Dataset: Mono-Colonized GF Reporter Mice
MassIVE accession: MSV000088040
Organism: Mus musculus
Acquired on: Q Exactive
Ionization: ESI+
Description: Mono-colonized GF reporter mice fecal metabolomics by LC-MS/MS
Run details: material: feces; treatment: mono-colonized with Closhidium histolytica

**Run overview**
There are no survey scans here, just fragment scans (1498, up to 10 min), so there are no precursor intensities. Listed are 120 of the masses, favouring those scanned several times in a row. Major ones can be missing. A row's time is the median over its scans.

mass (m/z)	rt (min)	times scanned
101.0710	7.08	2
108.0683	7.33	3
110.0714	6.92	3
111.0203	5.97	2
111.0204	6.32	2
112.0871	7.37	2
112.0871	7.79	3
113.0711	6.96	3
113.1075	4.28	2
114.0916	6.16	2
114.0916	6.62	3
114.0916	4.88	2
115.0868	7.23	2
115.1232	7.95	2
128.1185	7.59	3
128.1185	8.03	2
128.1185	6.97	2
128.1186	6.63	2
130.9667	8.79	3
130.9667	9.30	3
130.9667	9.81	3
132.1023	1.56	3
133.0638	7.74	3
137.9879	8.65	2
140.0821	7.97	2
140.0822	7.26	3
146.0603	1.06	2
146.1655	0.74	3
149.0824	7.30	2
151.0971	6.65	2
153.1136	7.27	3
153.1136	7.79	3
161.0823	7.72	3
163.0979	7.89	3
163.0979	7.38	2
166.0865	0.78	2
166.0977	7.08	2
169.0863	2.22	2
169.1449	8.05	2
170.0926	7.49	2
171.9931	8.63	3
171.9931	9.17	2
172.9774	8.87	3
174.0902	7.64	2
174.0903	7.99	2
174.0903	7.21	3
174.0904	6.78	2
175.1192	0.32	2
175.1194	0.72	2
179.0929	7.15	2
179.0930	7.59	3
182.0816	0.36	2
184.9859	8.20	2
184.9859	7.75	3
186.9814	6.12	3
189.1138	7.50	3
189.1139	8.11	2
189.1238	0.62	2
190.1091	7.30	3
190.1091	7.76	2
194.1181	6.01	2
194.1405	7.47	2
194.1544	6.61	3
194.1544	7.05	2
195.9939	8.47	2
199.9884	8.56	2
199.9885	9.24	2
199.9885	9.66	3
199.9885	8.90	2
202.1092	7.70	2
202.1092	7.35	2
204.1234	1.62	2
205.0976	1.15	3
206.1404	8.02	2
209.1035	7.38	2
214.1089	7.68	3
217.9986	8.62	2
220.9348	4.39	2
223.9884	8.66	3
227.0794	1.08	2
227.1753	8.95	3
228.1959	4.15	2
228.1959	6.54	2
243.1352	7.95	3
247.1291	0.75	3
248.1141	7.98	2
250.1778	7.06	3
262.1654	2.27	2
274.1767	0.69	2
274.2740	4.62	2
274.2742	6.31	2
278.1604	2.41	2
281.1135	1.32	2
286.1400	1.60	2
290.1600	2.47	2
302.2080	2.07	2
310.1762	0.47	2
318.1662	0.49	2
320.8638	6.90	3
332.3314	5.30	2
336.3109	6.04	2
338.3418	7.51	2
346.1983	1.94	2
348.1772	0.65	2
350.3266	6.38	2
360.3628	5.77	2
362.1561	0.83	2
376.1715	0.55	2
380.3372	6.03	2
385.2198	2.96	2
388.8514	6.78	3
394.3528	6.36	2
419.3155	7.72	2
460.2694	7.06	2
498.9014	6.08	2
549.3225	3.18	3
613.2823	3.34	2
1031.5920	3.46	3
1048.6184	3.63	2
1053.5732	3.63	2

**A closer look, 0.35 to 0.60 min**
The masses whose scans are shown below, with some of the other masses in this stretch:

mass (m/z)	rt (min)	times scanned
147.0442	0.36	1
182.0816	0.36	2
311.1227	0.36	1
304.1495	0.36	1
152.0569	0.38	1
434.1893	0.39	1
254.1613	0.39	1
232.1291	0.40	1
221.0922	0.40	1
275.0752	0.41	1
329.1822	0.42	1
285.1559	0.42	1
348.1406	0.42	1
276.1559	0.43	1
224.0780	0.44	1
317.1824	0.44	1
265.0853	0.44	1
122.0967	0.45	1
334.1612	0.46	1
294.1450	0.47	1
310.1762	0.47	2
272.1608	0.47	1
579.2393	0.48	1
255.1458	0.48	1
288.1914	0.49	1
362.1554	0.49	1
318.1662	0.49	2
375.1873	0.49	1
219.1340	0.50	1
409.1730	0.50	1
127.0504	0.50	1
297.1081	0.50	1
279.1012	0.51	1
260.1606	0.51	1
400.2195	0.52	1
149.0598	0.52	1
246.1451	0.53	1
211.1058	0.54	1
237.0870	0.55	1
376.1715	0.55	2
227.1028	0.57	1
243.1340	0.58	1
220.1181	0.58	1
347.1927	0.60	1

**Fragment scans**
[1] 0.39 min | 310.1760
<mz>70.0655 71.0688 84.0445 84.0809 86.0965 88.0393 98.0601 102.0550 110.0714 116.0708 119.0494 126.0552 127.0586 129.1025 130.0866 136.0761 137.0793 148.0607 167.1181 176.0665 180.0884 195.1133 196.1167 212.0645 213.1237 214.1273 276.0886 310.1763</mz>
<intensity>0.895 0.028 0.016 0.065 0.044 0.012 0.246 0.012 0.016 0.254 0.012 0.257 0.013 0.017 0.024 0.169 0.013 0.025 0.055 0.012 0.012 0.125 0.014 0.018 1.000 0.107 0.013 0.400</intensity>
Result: [M+H]+ of C15H23N3O4; probably Pro-Pro-Pro, O=C(O)C1CCCN1C(=O)C1CCCN1C(=O)C1CCCN1 or a near isomer. Confidence 0.78. Likely class: Polypeptides.
Assigned peaks:
70.0655: C4H8N+
84.0809: C5H10N+
86.0965: C5H12N+
98.0601: C5H8NO+
116.0708: C5H10NO2+
126.0552: C6H8NO2+
136.0761: C8H10NO+
167.1181: C9H15N2O+
195.1133: C10H15N2O2+
213.1237: C10H17N2O3+
310.1763: C15H24N3O4+ (precursor)

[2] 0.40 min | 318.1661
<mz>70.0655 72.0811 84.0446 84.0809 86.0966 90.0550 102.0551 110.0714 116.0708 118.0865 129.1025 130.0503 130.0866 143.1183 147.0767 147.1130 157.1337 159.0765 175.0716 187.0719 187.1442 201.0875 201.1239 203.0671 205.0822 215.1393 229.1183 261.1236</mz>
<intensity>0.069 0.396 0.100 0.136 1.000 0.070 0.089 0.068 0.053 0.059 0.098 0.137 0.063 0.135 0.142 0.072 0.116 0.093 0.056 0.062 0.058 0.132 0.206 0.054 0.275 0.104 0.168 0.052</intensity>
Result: C13H24N3O6+; most likely C13H23N3O6 as [M+H]+. No structure assigned. Confidence 0.96.
Assigned peaks:
70.0655: C4H8N+
72.0811: C4H10N+
84.0446: C4H6NO+
84.0809: C5H10N+
86.0966: C5H12N+
90.0550: C3H8NO2+
102.0551: C4H8NO2+
110.0714: C5H8N3+
116.0708: C5H10NO2+
118.0865: C5H12NO2+
129.1025: C6H13N2O+
130.0503: C5H8NO3+
130.0866: C6H12NO2+
143.1183: C7H15N2O+
147.0767: C5H11N2O3+
147.1130: C6H15N2O2+
157.1337: C8H17N2O+
159.0765: C6H11N2O3+
175.0716: C6H11N2O4+
187.0719: C7H11N2O4+
187.1442: C9H19N2O2+
201.0875: C8H13N2O4+
201.1239: C9H17N2O3+
203.0671: C7H11N2O5+
205.0822: C7H13N2O5+
215.1393: C10H19N2O3+
229.1183: C10H17N2O4+

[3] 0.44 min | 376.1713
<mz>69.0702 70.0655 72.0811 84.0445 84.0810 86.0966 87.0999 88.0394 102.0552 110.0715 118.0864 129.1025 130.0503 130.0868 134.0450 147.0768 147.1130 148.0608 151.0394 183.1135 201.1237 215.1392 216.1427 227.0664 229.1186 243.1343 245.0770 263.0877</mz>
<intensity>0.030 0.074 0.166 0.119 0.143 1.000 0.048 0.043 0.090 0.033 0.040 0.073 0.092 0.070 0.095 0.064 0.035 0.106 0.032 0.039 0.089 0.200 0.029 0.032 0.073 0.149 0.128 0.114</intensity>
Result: Tentatively Ile-Glu-Asp, CCC(C)C(N)C(=O)NC(CCC(=O)O)C(=O)NC(CC(=O)O)C(=O)O or a related isomer (C15H25N3O8, [M+H]+). Confidence 0.52. Likely class: Polypeptides.
Possible structures for C15H25N3O8 [M+H]+ (probability):
Ile-Glu-Asp, CCC(C)C(N)C(=O)NC(CCC(=O)O)C(=O)NC(CC(=O)O)C(=O)O, p=0.33
Leu-Glu-Asp, CC(C)CC(N)C(=O)NC(CCC(=O)O)C(=O)NC(CC(=O)O)C(=O)O, p=0.05
other, p=0.62
Assigned peaks:
70.0655: C4H8N+
72.0811: C4H10N+
84.0445: C4H6NO+
84.0810: C5H10N+
86.0966: C5H12N+
88.0394: C3H6NO2+
102.0552: C4H8NO2+
129.1025: C6H13N2O+
130.0503: C5H8NO3+
130.0868: C6H12NO2+
134.0450: C4H8NO4+
147.0768: C5H11N2O3+
148.0608: C5H10NO4+
201.1237: C9H17N2O3+
215.1392: C10H19N2O3+
229.1186: C10H17N2O4+
243.1343: C11H19N2O4+
245.0770: C9H13N2O6+
263.0877: C9H15N2O7+

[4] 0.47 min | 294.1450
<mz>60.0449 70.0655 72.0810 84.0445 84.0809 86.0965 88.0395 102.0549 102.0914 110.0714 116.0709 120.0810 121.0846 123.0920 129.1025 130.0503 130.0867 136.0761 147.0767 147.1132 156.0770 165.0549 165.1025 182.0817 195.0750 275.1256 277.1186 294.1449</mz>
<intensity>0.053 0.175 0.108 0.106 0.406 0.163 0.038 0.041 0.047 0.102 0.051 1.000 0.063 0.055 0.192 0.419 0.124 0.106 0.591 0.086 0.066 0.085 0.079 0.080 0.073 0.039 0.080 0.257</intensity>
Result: Tentative: Phe-Gln (C14H19N3O4, [M+H]+), NC(=O)CCC(NC(=O)C(N)Cc1ccccc1)C(=O)O, or a close isomer.
Assigned peaks:
84.0445: C4H6NO+
84.0809: C5H10N+
86.0965: C5H12N+
120.0810: C8H10N+
129.1025: C6H13N2O+
130.0503: C5H8NO3+
130.0867: C6H12NO2+
147.0767: C5H11N2O3+
147.1132: C6H15N2O2+
165.1025: C9H13N2O+
277.1186: C14H17N2O4+
294.1449: C14H20N3O4+ (precursor)

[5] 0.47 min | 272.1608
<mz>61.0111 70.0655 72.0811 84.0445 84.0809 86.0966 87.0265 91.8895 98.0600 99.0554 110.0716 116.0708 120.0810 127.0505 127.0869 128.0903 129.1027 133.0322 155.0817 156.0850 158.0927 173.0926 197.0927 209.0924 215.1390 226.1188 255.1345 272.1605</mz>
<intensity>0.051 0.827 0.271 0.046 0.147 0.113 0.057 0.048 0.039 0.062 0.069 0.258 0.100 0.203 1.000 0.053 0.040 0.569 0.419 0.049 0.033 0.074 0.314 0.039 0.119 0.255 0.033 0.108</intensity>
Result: C12H22N3O4+; most likely C12H21N3O4 as [M+H]+. No structure assigned. Confidence 0.98.
Assigned peaks:
70.0655: C4H8N+
72.0811: C4H10N+
84.0445: C4H6NO+
84.0809: C5H10N+
86.0966: C5H12N+
99.0554: C4H7N2O+
110.0716: C5H8N3+
116.0708: C5H10NO2+
120.0810: C8H10N+
127.0505: C5H7N2O2+
127.0869: C6H11N2O+
129.1027: C6H13N2O+
155.0817: C7H11N2O2+
173.0926: C7H13N2O3+
197.0927: C9H13N2O3+
215.1390: C10H19N2O3+
226.1188: C10H16N3O3+
272.1605: C12H22N3O4+ (precursor)

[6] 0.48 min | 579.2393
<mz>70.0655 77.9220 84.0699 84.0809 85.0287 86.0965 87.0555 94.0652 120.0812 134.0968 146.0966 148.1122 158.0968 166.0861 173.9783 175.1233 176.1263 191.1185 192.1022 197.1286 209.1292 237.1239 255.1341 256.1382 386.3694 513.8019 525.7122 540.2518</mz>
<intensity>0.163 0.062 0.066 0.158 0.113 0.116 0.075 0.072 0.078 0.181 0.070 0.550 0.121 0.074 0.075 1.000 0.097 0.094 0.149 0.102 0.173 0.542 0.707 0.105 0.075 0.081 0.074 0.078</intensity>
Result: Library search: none. No confident formula. Mass differences fit C12H20O10 to 255.1341. Fragments with one fitting formula: 158.0968 C11H12N+, 148.1122 C10H14N+, 146.0966 C10H12N+, 134.0968 C9H12N+, 120.0812 C8H10N+, 94.0652 C6H8N+, 87.0555 C3H7N2O+, 86.0965 C5H12N+, 85.0287 C4H5O2+, 84.0809 C5H10N+, 70.0655 C4H8N+. Possible markers: 84.0809 (lysine or pipecolate immonium), 70.0655 (proline immonium).

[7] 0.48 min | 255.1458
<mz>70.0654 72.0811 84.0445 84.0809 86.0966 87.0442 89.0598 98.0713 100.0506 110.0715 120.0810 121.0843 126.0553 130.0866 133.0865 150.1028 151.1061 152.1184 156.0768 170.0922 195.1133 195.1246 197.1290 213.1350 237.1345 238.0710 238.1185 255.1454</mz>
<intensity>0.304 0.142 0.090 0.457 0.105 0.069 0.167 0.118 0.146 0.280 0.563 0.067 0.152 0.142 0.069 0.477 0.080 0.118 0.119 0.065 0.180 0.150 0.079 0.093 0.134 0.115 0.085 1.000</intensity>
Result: C11H19N4O3+; most likely C11H18N4O3 as [M+H]+. No structure assigned. Confidence 0.96.
Possible structures for C11H18N4O3 [M+H]+ (probability):
CC(=O)NC(CCCNc1ncc(C)[nH]1)C(=O)O (in silico), p=0.11
other, p=0.89
Assigned peaks:
70.0654: C4H8N+
72.0811: C4H10N+
84.0445: C4H6NO+
84.0809: C5H10N+
86.0966: C5H12N+
87.0442: C4H7O2+
98.0713: C4H8N3+
100.0506: C3H6N3O+
110.0715: C5H8N3+
120.0810: C8H10N+
126.0553: C6H8NO2+
130.0866: C6H12NO2+
150.1028: C8H12N3+
152.1184: C8H14N3+
156.0768: C6H10N3O2+
170.0922: C7H12N3O2+
195.1133: C10H15N2O2+
195.1246: C9H15N4O+
197.1290: C10H17N2O2+
213.1350: C9H17N4O2+
237.1345: C11H17N4O2+
238.1185: C11H16N3O3+
255.1454: C11H19N4O3+ (precursor)

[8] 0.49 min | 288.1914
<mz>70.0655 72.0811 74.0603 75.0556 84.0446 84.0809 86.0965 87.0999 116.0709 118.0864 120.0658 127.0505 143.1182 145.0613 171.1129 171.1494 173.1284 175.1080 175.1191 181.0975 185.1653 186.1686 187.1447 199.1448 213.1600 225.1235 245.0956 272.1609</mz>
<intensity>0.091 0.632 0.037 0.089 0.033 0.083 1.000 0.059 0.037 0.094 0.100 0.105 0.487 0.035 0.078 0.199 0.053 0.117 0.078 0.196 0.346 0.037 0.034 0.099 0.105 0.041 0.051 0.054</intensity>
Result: C13H26N3O4+; most likely C13H25N3O4 as [M+H]+. No structure assigned. Confidence 0.97.
Assigned peaks:
70.0655: C4H8N+
72.0811: C4H10N+
75.0556: C2H7N2O+
84.0809: C5H10N+
86.0965: C5H12N+
118.0864: C5H12NO2+
120.0658: C4H10NO3+
127.0505: C5H7N2O2+
143.1182: C7H15N2O+
171.1129: C8H15N2O2+
171.1494: C9H19N2O+
173.1284: C8H17N2O2+
175.1080: C7H15N2O3+
185.1653: C10H21N2O+
199.1448: C10H19N2O2+
213.1600: C11H21N2O2+
225.1235: C11H17N2O3+
272.1609: C12H22N3O4+

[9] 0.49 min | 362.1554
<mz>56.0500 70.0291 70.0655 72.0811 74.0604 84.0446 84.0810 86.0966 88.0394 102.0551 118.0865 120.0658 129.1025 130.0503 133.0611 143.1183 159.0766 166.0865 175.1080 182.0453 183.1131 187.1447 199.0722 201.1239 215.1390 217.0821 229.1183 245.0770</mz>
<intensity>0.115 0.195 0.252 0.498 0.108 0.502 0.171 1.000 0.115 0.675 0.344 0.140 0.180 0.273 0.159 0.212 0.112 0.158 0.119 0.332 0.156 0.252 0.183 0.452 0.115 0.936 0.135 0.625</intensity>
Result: C14H24N3O8+; most likely C14H23N3O8 as [M+H]+. No structure assigned. Confidence 0.97.
Possible structures for C14H23N3O8 [M+H]+ (probability):
Asp-Glu-Val, CC(C)C(NC(=O)C(CCC(=O)O)NC(=O)C(N)CC(=O)O)C(=O)O, p=0.45
other, p=0.55
Assigned peaks:
56.0500: C3H6N+
70.0291: C3H4NO+
70.0655: C4H8N+
72.0811: C4H10N+
74.0604: C3H8NO+
84.0446: C4H6NO+
84.0810: C5H10N+
86.0966: C5H12N+
88.0394: C3H6NO2+
102.0551: C4H8NO2+
118.0865: C5H12NO2+
120.0658: C4H10NO3+
129.1025: C6H13N2O+
130.0503: C5H8NO3+
133.0611: C4H9N2O3+
143.1183: C7H15N2O+
159.0766: C6H11N2O3+
166.0865: C9H12NO2+
175.1080: C7H15N2O3+
182.0453: C8H8NO4+
183.1131: C9H15N2O2+
187.1447: C9H19N2O2+
199.0722: C8H11N2O4+
201.1239: C9H17N2O3+
215.1390: C10H19N2O3+
217.0821: C8H13N2O5+
229.1183: C10H17N2O4+
245.0770: C9H13N2O6+

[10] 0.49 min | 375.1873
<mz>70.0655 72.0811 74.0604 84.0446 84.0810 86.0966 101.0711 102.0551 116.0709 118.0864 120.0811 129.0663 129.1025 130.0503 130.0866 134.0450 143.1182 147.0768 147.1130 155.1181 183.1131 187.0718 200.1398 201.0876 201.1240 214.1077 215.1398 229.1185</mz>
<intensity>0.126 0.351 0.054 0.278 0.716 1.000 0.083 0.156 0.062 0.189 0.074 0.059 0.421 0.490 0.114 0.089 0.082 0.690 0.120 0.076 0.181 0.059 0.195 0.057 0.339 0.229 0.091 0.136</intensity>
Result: Tentatively Leu-Asp-Gln, CC(C)CC(N)C(=O)NC(CC(=O)O)C(=O)NC(CCC(N)=O)C(=O)O or a related isomer (C15H26N4O7, [M+H]+). Confidence 0.52.
Possible structures for C15H26N4O7 [M+H]+ (probability):
Leu-Asp-Gln, CC(C)CC(N)C(=O)NC(CC(=O)O)C(=O)NC(CCC(N)=O)C(=O)O, p=0.16
other, p=0.84
Assigned peaks:
70.0655: C4H8N+
72.0811: C4H10N+
74.0604: C3H8NO+
84.0446: C4H6NO+
84.0810: C5H10N+
86.0966: C5H12N+
101.0711: C4H9N2O+
102.0551: C4H8NO2+
116.0709: C5H10NO2+
118.0864: C5H12NO2+
120.0811: C8H10N+
129.0663: C5H9N2O2+
129.1025: C6H13N2O+
130.0503: C5H8NO3+
130.0866: C6H12NO2+
134.0450: C4H8NO4+
143.1182: C7H15N2O+
147.0768: C5H11N2O3+
147.1130: C6H15N2O2+
155.1181: C8H15N2O+
183.1131: C9H15N2O2+
187.0718: C7H11N2O4+
200.1398: C9H18N3O2+
201.0876: C8H13N2O4+
201.1240: C9H17N2O3+
214.1077: C10H16NO4+
215.1398: C10H19N2O3+
229.1185: C10H17N2O4+

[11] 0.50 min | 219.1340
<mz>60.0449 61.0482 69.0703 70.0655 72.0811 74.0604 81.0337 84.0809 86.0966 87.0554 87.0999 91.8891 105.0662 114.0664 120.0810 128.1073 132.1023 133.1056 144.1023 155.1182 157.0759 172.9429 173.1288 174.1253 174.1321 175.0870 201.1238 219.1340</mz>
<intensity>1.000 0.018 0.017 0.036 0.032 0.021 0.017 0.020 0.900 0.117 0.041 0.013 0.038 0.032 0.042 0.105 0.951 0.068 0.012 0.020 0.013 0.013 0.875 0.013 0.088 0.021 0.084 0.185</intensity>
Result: [M+H]+, C9H18N2O4, CC(C)CC(NC(=O)C(N)CO)C(=O)O, Serylleucine [level 2] The isomer Ser-Ile (CCC(C)C(NC(=O)C(N)CO)C(=O)O) fits about as well.
Assigned peaks:
60.0449: C2H6NO+
69.0703: C5H9+
70.0655: C4H8N+
72.0811: C4H10N+
74.0604: C3H8NO+
84.0809: C5H10N+
86.0966: C5H12N+
87.0554: C3H7N2O+
105.0662: C3H9N2O2+
128.1073: C7H14NO+
132.1023: C6H14NO2+
144.1023: C7H14NO2+
155.1182: C8H15N2O+
173.1288: C8H17N2O2+
201.1238: C9H17N2O3+
219.1340: C9H19N2O4+ (precursor)

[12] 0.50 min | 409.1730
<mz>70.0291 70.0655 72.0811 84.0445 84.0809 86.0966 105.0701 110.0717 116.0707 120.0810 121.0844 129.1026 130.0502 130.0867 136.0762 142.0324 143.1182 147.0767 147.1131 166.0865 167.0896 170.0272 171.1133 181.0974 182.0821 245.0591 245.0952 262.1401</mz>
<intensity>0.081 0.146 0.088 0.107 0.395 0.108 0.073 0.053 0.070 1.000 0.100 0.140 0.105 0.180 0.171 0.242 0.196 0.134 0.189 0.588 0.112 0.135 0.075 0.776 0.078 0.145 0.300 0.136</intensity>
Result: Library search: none. No confident formula. Fragments with one fitting formula: 171.1133 C8H15N2O2+, 147.1131 C6H15N2O2+, 147.0767 C5H11N2O3+, 143.1182 C7H15N2O+, 136.0762 C8H10NO+, 130.0867 C6H12NO2+, 130.0502 C5H8NO3+, 129.1026 C6H13N2O+, 120.0810 C8H10N+, 116.0707 C5H10NO2+, 110.0717 C5H8N3+, 105.0701 C8H9+, 86.0966 C5H12N+, 84.0809 C5H10N+, 84.0445 C4H6NO+, 72.0811 C4H10N+, 70.0655 C4H8N+, 70.0291 C3H4NO+. Possible markers: 136.0762 (tyrosine immonium), 120.0810 (phenylalanine immonium), 84.0809 (lysine or pipecolate immonium).

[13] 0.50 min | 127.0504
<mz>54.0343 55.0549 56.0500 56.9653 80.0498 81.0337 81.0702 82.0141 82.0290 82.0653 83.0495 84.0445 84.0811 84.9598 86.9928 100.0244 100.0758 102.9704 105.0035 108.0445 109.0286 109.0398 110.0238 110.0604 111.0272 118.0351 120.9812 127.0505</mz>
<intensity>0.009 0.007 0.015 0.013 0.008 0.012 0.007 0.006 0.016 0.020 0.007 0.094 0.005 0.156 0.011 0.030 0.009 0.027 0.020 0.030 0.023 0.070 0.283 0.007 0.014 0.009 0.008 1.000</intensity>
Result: Likely Thymine, Cc1cnc(O)nc1O (C5H6N2O2, [M+H]+). Confidence 0.87.
Possible structures for C5H6N2O2 [M+H]+ (probability):
Thymine, Cc1cnc(O)nc1O, p=0.87
other, p=0.13
Assigned peaks:
56.0500: C3H6N+
82.0290: C4H4NO+
84.0445: C4H6NO+
109.0398: C5H5N2O+
110.0238: C5H4NO2+
127.0505: C5H7N2O2+ (precursor)

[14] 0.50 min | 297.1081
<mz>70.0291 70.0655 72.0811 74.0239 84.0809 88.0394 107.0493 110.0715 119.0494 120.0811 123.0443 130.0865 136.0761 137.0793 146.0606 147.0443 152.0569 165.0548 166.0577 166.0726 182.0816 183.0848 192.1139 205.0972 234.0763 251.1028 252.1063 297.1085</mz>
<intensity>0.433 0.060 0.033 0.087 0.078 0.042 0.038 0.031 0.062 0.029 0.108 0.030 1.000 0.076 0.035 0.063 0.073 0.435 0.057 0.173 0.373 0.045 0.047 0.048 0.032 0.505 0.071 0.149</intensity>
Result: [M+H]+ of C13H16N2O6; best candidate, uncertain: NC(CC(=O)NC(Cc1ccc(O)cc1)C(=O)O)C(=O)O. Confidence 0.62.
Possible structures for C13H16N2O6 [M+H]+ (probability):
NC(CC(=O)NC(Cc1ccc(O)cc1)C(=O)O)C(=O)O, p=0.62
Aspartyltyrosine, NC(CC(=O)O)C(=O)NC(Cc1ccc(O)cc1)C(=O)O, p=0.09
other, p=0.29
Assigned peaks:
70.0291: C3H4NO+
70.0655: C4H8N+
74.0239: C2H4NO2+
84.0809: C5H10N+
88.0394: C3H6NO2+
119.0494: C8H7O+
123.0443: C7H7O2+
136.0761: C8H10NO+
147.0443: C9H7O2+
165.0548: C9H9O3+
182.0816: C9H12NO3+
205.0972: C11H13N2O2+
251.1028: C12H15N2O4+
297.1085: C13H17N2O6+ (precursor)

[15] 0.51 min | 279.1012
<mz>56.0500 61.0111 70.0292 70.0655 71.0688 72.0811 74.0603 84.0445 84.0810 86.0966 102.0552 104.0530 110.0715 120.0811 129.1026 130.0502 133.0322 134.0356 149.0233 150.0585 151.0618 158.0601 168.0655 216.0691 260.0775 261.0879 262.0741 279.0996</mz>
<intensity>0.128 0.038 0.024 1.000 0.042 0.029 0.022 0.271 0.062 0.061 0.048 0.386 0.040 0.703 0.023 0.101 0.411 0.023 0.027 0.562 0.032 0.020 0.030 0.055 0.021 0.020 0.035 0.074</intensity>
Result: Best structure, with high confidence: gamma-Glutamylmethionine, CSCCC(NC(=O)CCC(N)C(=O)O)C(=O)O (C10H18N2O5S, [M+H]+). Confidence 0.94.
Possible structures for C10H18N2O5S [M+H]+ (probability):
gamma-Glutamylmethionine, CSCCC(NC(=O)CCC(N)C(=O)O)C(=O)O, p=0.94
other, p=0.06
Assigned peaks:
56.0500: C3H6N+
70.0655: C4H8N+
84.0445: C4H6NO+
84.0810: C5H10N+
86.0966: C5H12N+
102.0552: C4H8NO2+ (*CCC(N)C(=O)O)
104.0530: C4H10NS+
120.0811: C8H10N+
130.0502: C5H8NO3+ (*C(=O)CCC(N)C(=O)O)
133.0322: C5H9O2S+ (*C(CCSC)C(=O)O)
150.0585: C5H12NO2S+ (*NC(CCSC)C(=O)O)
216.0691: C9H14NO3S+
279.0996: C10H19N2O5S+ (precursor)

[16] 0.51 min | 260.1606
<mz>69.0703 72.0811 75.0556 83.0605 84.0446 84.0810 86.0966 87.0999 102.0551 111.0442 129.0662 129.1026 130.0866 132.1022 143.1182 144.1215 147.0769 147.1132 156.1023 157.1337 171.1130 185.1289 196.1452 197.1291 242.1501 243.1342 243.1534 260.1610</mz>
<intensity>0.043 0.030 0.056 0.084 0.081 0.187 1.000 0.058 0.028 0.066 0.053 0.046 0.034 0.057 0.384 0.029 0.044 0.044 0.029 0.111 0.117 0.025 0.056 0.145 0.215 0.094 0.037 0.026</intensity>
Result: C11H22N3O4+; most likely C11H21N3O4 as [M+H]+. No structure assigned. Confidence 0.96.
Possible structures for C11H21N3O4 [M+H]+ (probability):
Gln-Ile, CCC(C)C(NC(=O)C(N)CCC(N)=O)C(=O)O, p=0.13
Gln-Leu, CC(C)CC(NC(=O)C(N)CCC(N)=O)C(=O)O, p=0.04
other, p=0.83
Assigned peaks:
69.0703: C5H9+
75.0556: C2H7N2O+
83.0605: C4H7N2+
84.0446: C4H6NO+
84.0810: C5H10N+
86.0966: C5H12N+
111.0442: C6H7O2+
129.0662: C5H9N2O2+
129.1026: C6H13N2O+
132.1022: C6H14NO2+
143.1182: C7H15N2O+
147.0769: C5H11N2O3+
147.1132: C6H15N2O2+
157.1337: C8H17N2O+
171.1130: C8H15N2O2+
196.1452: C10H18N3O+
197.1291: C10H17N2O2+
242.1501: C11H20N3O3+
243.1342: C11H19N2O4+
260.1610: C11H22N3O4+ (precursor)

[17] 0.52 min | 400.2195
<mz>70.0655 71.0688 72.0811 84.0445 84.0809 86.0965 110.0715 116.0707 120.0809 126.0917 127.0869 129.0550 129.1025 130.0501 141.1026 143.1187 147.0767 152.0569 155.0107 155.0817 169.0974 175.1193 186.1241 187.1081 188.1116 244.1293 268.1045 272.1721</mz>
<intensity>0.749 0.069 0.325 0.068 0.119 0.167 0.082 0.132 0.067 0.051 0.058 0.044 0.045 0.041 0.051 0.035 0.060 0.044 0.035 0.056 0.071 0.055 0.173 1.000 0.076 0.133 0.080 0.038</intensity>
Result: C17H30N5O6+; most likely C17H29N5O6 as [M+H]+. No structure assigned. Confidence 0.95.
Possible structures for C17H29N5O6 [M+H]+ (probability):
CC(NC(=O)C1CCCN1C(=O)C(NC(=O)C(N)CC(N)=O)C(C)C)C(=O)O (in silico), p=0.18
other, p=0.82
Assigned peaks:
70.0655: C4H8N+
72.0811: C4H10N+
84.0445: C4H6NO+
84.0809: C5H10N+
86.0965: C5H12N+
110.0715: C5H8N3+
116.0707: C5H10NO2+
120.0809: C8H10N+
126.0917: C7H12NO+
127.0869: C6H11N2O+
129.0550: C6H9O3+
129.1025: C6H13N2O+
130.0501: C5H8NO3+
141.1026: C7H13N2O+
147.0767: C5H11N2O3+
152.0569: C5H6N5O+
155.0817: C7H11N2O2+
169.0974: C8H13N2O2+
175.1193: C6H15N4O2+
186.1241: C8H16N3O2+
187.1081: C8H15N2O3+
244.1293: C10H18N3O4+
268.1045: C10H14N5O4+

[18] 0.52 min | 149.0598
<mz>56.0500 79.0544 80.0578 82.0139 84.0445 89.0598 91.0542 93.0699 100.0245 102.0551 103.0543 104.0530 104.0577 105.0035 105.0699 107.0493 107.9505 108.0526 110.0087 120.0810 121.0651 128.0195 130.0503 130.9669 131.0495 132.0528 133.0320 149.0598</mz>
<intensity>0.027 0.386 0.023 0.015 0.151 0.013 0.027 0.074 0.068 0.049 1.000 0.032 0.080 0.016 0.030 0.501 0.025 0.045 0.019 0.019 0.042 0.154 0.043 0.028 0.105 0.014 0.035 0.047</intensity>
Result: C9H9O2+; most likely C9H8O2 as [M+H]+. No structure assigned. Confidence 0.99.
Assigned peaks:
79.0544: C6H7+
93.0699: C7H9+
103.0543: C8H7+
107.0493: C7H7O+
121.0651: C8H9O+
131.0495: C9H7O+
149.0598: C9H9O2+ (precursor)

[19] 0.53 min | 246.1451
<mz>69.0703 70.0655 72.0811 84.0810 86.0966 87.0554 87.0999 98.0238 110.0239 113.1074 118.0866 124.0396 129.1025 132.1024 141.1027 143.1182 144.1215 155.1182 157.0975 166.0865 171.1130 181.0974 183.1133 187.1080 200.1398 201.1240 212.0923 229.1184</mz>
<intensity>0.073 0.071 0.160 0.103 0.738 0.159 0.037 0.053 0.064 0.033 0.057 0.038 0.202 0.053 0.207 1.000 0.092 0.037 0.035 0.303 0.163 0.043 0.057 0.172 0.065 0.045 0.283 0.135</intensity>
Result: C10H20N3O4+; most likely C10H19N3O4 as [M+H]+. No structure assigned. Confidence 0.97. Likely class: Carboxylic acids and derivatives.
Assigned peaks:
69.0703: C5H9+
70.0655: C4H8N+
72.0811: C4H10N+
84.0810: C5H10N+
86.0966: C5H12N+
87.0554: C3H7N2O+
98.0238: C4H4NO2+
110.0239: C5H4NO2+
118.0866: C5H12NO2+
129.1025: C6H13N2O+
132.1024: C6H14NO2+
141.1027: C7H13N2O+
143.1182: C7H15N2O+
166.0865: C9H12NO2+
171.1130: C8H15N2O2+
181.0974: C9H13N2O2+
183.1133: C9H15N2O2+
187.1080: C8H15N2O3+
200.1398: C9H18N3O2+
201.1240: C9H17N2O3+
229.1184: C10H17N2O4+

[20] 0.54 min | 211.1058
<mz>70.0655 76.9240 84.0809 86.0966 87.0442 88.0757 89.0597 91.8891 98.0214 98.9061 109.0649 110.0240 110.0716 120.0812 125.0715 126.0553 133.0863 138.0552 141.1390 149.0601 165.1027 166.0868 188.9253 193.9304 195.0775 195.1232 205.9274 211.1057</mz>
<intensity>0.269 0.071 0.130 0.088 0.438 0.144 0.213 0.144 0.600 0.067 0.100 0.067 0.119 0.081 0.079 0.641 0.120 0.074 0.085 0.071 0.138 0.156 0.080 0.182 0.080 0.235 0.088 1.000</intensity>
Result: C8H16N2NaO3+; most likely C8H16N2O3 as [M+Na]+. No structure assigned. This ion alone may not settle the call. Confidence 0.81.
Assigned peaks:
70.0655: C4H8N+
84.0809: C5H10N+
86.0966: C5H12N+
87.0442: C4H7O2+
88.0757: C4H10NO+
89.0597: C4H9O2+
98.0214: C2H5NNaO2+
109.0649: C7H9O+
110.0240: C5H4NO2+
120.0812: C8H10N+
125.0715: C6H9N2O+
126.0553: C6H8NO2+
133.0863: C6H13O3+
138.0552: C7H8NO2+
211.1057: C8H16N2NaO3+ (precursor)

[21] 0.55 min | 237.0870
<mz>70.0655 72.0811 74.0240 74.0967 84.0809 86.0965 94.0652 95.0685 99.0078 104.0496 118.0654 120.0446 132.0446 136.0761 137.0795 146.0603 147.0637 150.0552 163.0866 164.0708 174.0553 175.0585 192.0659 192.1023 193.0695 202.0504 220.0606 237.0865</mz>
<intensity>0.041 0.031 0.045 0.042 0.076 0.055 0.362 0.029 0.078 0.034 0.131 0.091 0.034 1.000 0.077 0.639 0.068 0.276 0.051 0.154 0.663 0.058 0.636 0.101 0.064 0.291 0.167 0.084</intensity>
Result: [M+H]+, C11H12N2O4, NC(CC(=O)c1ccccc1NC=O)C(=O)O, Formylkynurenine [level 2].
Assigned peaks:
70.0655: C4H8N+
74.0240: C2H4NO2+
84.0809: C5H10N+
94.0652: C6H8N+
99.0078: C4H3O3+
104.0496: C7H6N+
118.0654: C8H8N+
120.0446: C7H6NO+ (*c1ccccc1NC=O)
132.0446: C8H6NO+
136.0761: C8H10NO+
146.0603: C9H8NO+
150.0552: C8H8NO2+ (*C(=O)c1ccccc1NC=O)
163.0866: C9H11N2O+
164.0708: C9H10NO2+ (*CC(=O)c1ccccc1NC=O)
174.0553: C10H8NO2+
192.0659: C10H10NO3+
202.0504: C11H8NO3+
220.0606: C11H10NO4+
237.0865: C11H13N2O4+ (precursor)

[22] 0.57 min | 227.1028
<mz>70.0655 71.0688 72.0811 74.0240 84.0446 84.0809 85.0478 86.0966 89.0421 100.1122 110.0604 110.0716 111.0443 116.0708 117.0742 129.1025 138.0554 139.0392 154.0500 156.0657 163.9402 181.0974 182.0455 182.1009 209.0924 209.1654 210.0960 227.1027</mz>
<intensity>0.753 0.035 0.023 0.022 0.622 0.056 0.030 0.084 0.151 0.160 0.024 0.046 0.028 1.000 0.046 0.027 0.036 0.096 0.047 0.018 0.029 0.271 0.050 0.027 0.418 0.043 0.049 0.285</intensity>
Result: PyroGlu-Pro, C10H14N2O4, [M+H]+, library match (level 2). SMILES O=C1CCC(C(=O)N2CCCC2C(=O)O)N1.
Assigned peaks:
70.0655: C4H8N+ pyrrolinium (proline/pyrrolidine immonium)
72.0811: C4H10N+
84.0446: C4H6NO+ (*C1CCC(=O)N1)
84.0809: C5H10N+
86.0966: C5H12N+
110.0604: C6H8NO+
116.0708: C5H10NO2+
138.0554: C7H8NO2+
139.0392: C7H7O3+
154.0500: C7H8NO3+
181.0974: C9H13N2O2+
182.0455: C8H8NO4+
209.0924: C10H13N2O3+
227.1027: C10H15N2O4+ (precursor)

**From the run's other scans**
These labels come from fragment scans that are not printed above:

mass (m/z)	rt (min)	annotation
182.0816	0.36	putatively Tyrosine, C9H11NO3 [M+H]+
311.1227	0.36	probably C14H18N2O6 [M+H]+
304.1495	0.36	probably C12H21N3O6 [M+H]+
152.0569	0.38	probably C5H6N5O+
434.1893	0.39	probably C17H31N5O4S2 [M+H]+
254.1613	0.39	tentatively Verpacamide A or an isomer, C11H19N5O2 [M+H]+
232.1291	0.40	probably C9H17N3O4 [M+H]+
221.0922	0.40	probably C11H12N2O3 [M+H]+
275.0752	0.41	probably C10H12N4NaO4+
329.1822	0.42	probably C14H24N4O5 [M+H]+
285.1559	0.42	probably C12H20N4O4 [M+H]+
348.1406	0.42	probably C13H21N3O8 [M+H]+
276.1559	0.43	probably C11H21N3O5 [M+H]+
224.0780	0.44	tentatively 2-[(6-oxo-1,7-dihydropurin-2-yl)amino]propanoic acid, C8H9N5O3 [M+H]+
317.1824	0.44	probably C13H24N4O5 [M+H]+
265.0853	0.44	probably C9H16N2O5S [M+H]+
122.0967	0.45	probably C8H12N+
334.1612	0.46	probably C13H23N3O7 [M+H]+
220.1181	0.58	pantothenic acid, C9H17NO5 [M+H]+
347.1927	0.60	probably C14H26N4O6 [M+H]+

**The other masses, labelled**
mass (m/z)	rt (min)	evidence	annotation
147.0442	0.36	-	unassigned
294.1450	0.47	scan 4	tentatively Phe-Gln or an isomer, C14H19N3O4 [M+H]+
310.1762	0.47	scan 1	likely Pro-Pro-Pro or an isomer, C15H23N3O4 [M+H]+
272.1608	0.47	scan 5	probably C12H21N3O4 [M+H]+
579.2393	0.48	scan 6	unassigned
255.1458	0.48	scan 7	probably C11H18N4O3 [M+H]+
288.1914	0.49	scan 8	probably C13H25N3O4 [M+H]+
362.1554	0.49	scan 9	probably C14H23N3O8 [M+H]+
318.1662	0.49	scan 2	probably C13H23N3O6 [M+H]+
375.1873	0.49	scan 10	tentatively Leu-Asp-Gln or an isomer, C15H26N4O7 [M+H]+
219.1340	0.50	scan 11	putatively Serylleucine or an isomer, C9H18N2O4 [M+H]+
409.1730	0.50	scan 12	unassigned
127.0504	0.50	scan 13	likely Thymine, C5H6N2O2 [M+H]+
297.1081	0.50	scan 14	tentatively NC(CC(=O)NC(Cc1ccc(O)cc1)C(=O)O)C(=O)O, C13H16N2O6 [M+H]+
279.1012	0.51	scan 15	gamma-Glutamylmethionine, C10H18N2O5S [M+H]+
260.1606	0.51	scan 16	probably C11H21N3O4 [M+H]+
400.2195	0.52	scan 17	probably C17H29N5O6 [M+H]+
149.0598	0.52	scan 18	probably C9H8O2 [M+H]+
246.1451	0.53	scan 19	probably C10H19N3O4 [M+H]+
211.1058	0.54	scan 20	probably C8H16N2O3 [M+Na]+
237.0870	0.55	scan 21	putatively Formylkynurenine, C11H12N2O4 [M+H]+
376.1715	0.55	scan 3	tentatively Ile-Glu-Asp or an isomer, C15H25N3O8 [M+H]+
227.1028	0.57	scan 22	putatively PyroGlu-Pro, C10H14N2O4 [M+H]+
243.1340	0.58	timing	probably [M+H-NH3]+ of the molecule that gives 260.1606 (C11H21N3O4)

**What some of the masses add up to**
- At 0.51 min, 2 masses probably come from one molecule, C11H21N3O4: 260.1606 [M+H]+ and 243.1340 [M+H-NH3]+.